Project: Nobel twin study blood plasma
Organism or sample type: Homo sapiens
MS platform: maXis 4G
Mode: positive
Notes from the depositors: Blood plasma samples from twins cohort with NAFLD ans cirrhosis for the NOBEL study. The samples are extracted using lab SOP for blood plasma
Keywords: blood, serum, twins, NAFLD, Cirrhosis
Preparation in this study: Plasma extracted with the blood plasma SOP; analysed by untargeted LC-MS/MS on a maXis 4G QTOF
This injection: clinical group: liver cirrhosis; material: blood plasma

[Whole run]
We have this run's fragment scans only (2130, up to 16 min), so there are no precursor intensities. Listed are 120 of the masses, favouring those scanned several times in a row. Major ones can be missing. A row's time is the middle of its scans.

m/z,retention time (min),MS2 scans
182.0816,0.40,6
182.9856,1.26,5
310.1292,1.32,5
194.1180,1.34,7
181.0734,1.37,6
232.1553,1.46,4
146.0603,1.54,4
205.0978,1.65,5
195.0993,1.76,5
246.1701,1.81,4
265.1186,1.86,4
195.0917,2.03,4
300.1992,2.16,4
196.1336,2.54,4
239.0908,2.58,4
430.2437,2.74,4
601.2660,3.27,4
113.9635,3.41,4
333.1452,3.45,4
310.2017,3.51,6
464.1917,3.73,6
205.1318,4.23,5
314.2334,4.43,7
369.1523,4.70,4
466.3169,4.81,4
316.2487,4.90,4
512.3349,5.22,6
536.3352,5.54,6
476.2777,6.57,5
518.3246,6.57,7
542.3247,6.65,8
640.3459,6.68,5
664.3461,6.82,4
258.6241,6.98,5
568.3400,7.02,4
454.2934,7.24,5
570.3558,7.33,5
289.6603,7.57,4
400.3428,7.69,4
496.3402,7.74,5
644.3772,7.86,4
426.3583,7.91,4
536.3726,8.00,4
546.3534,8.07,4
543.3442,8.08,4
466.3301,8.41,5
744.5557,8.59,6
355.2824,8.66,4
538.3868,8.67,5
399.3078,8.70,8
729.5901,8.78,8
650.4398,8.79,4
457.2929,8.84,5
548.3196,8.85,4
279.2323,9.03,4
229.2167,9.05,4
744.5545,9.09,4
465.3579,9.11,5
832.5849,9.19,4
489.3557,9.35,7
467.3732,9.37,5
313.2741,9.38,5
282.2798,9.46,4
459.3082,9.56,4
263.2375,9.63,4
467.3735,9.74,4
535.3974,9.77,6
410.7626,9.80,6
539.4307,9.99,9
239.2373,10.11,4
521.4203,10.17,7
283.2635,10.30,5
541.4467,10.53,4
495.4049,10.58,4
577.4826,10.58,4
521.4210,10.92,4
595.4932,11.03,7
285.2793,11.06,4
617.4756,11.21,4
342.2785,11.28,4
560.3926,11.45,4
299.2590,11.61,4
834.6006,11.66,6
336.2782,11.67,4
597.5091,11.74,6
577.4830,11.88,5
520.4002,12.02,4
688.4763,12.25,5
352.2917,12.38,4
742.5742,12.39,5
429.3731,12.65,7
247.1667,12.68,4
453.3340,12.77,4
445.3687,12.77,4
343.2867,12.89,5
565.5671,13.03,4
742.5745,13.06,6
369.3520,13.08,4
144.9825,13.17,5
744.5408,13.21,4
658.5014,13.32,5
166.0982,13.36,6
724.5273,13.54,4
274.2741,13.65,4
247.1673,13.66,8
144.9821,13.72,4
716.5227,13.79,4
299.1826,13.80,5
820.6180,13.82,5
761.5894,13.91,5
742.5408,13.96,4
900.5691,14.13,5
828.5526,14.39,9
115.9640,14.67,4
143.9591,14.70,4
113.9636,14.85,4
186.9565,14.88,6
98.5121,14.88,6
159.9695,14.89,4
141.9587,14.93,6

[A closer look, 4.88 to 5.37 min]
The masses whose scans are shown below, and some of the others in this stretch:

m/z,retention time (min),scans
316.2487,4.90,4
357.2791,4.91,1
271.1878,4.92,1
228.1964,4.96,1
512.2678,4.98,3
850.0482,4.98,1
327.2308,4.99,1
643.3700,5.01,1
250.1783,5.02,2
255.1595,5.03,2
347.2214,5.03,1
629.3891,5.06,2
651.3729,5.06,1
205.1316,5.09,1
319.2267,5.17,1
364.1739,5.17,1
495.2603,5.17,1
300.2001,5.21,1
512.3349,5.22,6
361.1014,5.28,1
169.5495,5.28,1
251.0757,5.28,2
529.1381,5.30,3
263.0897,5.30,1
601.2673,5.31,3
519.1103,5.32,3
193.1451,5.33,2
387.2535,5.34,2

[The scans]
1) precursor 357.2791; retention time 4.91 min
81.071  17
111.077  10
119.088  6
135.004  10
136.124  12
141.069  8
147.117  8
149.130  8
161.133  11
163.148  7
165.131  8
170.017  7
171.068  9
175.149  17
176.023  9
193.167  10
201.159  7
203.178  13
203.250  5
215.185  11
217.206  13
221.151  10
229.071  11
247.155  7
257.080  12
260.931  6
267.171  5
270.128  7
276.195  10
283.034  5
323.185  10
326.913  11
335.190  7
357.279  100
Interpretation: Tentative composition C24H37O2+.

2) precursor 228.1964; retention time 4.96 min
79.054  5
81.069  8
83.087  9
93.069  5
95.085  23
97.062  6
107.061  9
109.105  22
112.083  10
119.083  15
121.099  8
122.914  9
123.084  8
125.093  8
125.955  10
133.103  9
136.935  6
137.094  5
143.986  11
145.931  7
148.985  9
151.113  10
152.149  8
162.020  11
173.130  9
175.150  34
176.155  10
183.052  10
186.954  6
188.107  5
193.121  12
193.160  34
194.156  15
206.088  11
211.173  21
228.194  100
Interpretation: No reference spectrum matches. No confident formula. Small ions: 95.085 C7H11+, 81.069 C6H9+.

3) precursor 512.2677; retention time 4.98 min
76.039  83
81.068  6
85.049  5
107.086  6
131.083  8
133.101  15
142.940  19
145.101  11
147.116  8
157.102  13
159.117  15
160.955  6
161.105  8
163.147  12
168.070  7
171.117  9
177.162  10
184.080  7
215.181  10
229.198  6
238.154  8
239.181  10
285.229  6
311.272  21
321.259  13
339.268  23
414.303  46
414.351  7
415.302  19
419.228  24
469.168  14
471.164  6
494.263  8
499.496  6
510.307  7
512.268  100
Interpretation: Tentative composition C26H42NO7S+. Estimated probability 0.72.
Peak assignments: 76.039: C2H6NO2+; 107.086: C8H11+; 133.101: C10H13+; 145.101: C11H13+; 157.102: C12H13+; 159.117: C12H15+; 160.955: C4HO5S+; 168.070: C5H14NO3S+; 171.117: C13H15+; 184.080: C9H14NOS+; 229.198: C14H29S+; 239.181: C18H23+; 311.272: C23H35+; 321.259: C24H33+; 339.268: C24H35O+ loss of C2H7NO6S; 512.268: precursor
Ranked candidates: CC(CCC(=O)NCC(=O)O)C1CCC2C3CC=C4CC(OS(=O)(=O)O)CCC4(C)C3CCC12C as [M+H]+: 22%; CC(CCC(=O)NCC(=O)O)C1CCC2C3C(O)CC4CC(OS(=O)(=O)O)CCC4(C)C3CCC12C as [M+H-H2O]+: 20%; glycodeoxycholic acid 3-sulfate, CC(CCC(=O)NCC(=O)O)C1CCC2C3CCC4CC(OS(=O)(=O)O)CCC4(C)C3CC(O)C12C as [M+H-H2O]+: 4%; not listed: 54%

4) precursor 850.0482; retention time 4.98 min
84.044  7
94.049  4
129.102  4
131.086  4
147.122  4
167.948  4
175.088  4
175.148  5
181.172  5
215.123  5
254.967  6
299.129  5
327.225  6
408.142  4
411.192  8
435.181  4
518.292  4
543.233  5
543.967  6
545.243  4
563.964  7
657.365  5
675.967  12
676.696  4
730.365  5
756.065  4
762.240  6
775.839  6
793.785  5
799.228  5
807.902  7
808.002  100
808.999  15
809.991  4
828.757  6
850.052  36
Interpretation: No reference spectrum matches. No confident formula. Mass differences fit C3H6 to 808.002. Small ions: 84.044 C4H6NO+.

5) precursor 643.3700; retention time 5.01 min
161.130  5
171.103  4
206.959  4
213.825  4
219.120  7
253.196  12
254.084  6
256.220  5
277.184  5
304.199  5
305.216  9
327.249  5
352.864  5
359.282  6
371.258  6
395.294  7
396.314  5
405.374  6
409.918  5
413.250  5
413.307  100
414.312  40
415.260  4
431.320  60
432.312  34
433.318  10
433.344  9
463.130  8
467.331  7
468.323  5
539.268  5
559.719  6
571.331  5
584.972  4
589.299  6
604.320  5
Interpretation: C33H55O12+; most likely C33H54O12 as [M+H]+. No structure assigned. Estimated probability 0.83. Likely class: Steroids and steroid derivatives.
Peak assignments: 171.103: C9H15O3+; 253.196: C19H25+; 371.258: C24H35O3+; 405.374: C27H49O2+; 413.307: C27H41O3+

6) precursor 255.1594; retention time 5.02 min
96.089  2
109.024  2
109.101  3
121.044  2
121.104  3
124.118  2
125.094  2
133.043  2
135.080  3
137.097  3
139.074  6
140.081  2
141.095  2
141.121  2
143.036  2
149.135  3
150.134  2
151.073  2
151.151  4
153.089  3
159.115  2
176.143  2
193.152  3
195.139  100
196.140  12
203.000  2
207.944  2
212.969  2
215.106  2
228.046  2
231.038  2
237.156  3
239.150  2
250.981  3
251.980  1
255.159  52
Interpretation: C14H23O4+; most likely C14H22O4 as [M+H]+. No structure assigned. This scan alone may not settle the call. Estimated probability 0.75.
Peak assignments: 195.139: C12H19O2+ loss of C2H4O2; 255.159: precursor

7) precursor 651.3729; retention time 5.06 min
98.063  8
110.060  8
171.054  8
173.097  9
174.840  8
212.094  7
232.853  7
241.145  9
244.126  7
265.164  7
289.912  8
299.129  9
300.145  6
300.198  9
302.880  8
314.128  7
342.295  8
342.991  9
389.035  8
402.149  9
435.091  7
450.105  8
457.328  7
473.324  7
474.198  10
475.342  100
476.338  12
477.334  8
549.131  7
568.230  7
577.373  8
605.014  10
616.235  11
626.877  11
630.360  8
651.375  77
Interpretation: C33H56NaO11+; most likely C33H56O11 as [M+Na]+. No structure assigned. Estimated probability 0.74. Likely class: Steroids and steroid derivatives. This scan alone may not settle the call.
Peak assignments: 173.097: C12H13O+; 265.164: C12H25O6+; 299.129: C18H19O4+; 457.328: C27H46NaO4+ loss of C6H10O7; 475.342: C29H47O5+ loss of C4H9NaO6; 651.375: precursor

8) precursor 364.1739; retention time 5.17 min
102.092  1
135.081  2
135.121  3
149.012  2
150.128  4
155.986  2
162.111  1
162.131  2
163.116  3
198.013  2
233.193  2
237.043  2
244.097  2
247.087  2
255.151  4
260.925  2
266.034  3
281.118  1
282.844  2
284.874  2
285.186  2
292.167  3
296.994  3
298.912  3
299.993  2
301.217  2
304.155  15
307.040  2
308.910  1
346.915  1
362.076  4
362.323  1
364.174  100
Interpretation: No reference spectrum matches. No confident formula. Small ions: 150.128 C10H16N+, 135.081 C9H11O+, 102.092 C5H12NO+.

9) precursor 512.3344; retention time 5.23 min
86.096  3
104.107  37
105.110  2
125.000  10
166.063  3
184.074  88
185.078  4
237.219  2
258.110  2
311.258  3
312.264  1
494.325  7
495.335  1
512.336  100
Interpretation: A weak lead: LPC 16:0;O, C24H50NO8P, [M+H]+. Estimated probability 0.98.
Peak assignments: 104.107: C5H14NO+; 125.000: C2H6O4P+; 184.074: C5H15NO4P+; 494.325: C24H49NO7P+ loss of H2O; 512.336: precursor

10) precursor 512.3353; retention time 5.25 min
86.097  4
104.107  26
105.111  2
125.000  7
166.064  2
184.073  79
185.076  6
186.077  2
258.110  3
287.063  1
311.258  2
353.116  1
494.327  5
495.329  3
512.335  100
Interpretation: A weak lead: LPC 16:0;O, C24H50NO8P, [M+H]+. Estimated probability 0.98.
Peak assignments: 86.097: C5H12N+; 104.107: C5H14NO+; 125.000: C2H6O4P+; 184.073: C5H15NO4P+; 512.335: precursor

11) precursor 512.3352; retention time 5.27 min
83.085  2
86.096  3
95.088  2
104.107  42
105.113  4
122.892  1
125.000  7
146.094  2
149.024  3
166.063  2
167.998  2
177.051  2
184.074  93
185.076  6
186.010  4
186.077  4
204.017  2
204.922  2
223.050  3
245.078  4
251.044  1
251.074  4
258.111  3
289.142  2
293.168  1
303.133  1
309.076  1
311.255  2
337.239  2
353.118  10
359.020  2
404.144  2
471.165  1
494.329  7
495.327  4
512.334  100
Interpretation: A weak lead: LPC 16:0;O, C24H50NO8P, [M+H]+. Estimated probability 0.94.
Peak assignments: 104.107: C5H14NO+; 125.000: C2H6O4P+; 184.074: C5H15NO4P+; 245.078: C7H18O7P+; 512.334: precursor

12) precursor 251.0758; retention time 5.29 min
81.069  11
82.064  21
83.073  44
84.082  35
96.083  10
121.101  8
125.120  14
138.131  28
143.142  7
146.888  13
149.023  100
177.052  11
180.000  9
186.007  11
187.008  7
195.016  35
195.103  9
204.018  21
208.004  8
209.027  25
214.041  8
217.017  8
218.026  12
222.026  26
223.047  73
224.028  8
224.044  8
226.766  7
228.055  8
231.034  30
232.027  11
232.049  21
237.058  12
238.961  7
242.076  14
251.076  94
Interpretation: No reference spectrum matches. No confident formula.

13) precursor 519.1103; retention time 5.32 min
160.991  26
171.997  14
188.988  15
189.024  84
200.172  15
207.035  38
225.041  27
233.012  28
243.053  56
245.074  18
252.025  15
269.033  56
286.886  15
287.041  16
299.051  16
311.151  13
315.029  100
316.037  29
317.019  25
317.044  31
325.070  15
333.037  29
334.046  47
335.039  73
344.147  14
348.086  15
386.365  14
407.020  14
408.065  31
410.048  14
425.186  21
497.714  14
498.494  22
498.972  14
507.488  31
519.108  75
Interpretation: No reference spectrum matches. Ranked ion formulas (unconfirmed): C20H27N2O10S2+ 0.17.

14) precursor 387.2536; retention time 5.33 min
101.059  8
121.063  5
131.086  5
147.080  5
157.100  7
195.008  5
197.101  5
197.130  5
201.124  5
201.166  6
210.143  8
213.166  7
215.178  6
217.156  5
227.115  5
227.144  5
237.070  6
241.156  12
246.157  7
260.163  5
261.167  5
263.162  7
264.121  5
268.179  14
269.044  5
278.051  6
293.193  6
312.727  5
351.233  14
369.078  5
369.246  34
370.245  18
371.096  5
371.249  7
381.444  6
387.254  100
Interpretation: Tentative composition C24H35O4+.

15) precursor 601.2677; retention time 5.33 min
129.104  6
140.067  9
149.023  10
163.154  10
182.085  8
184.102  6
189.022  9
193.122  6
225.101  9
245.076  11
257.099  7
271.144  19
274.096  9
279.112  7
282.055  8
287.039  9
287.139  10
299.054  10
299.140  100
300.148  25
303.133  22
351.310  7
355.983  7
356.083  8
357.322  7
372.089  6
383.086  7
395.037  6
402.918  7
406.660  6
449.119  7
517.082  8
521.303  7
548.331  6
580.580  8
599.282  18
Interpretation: Tentative composition C33H37N4O7+. This scan alone may not settle the call. Estimated probability 0.77.
Peak assignments: 149.023: C8H5O3+; 193.122: C12H17O2+; 225.101: C14H13N2O+; 245.076: C9H13N2O6+; 271.144: C16H19N2O2+; 279.112: C17H15N2O2+; 287.139: C16H19N2O3+; 299.054: C16H11O6+; 299.140: C17H19N2O3+; 300.148: C17H20N2O3+•; 303.133: C16H19N2O4+; 383.086: C19H15N2O7+

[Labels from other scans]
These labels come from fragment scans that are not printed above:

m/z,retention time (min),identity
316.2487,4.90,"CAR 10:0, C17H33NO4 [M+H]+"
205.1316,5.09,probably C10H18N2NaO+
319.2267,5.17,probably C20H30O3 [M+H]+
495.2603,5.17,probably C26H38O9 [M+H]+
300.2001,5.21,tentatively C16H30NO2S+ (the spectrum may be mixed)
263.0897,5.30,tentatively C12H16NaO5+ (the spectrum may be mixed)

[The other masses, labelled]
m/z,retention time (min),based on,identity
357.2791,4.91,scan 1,tentatively C24H37O2+
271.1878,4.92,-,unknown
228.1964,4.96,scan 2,unknown
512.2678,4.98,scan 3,tentatively C26H42NO7S+
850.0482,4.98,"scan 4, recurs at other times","unknown (perhaps background, or a peak's tail)"
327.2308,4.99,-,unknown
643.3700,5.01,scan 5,probably C33H54O12 [M+H]+
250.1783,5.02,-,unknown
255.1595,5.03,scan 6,probably C14H22O4 [M+H]+
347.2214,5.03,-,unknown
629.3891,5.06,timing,probably [M+H]+ of the molecule that gives 651.3729 (C33H56O11)
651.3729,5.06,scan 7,probably C33H56O11 [M+Na]+
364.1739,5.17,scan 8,unknown
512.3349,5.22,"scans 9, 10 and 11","tentatively LPC 16:0;O, C24H50NO8P [M+H]+"
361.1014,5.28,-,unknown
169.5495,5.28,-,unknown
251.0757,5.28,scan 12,unknown
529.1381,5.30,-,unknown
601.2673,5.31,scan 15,tentatively C33H37N4O7+
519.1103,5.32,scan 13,unknown
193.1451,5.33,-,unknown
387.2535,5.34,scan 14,tentatively C24H35O4+

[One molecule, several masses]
- At 5.06 min, 2 masses probably come from one molecule, C33H56O11: 651.3729 [M+Na]+ and 629.3891 [M+H]+.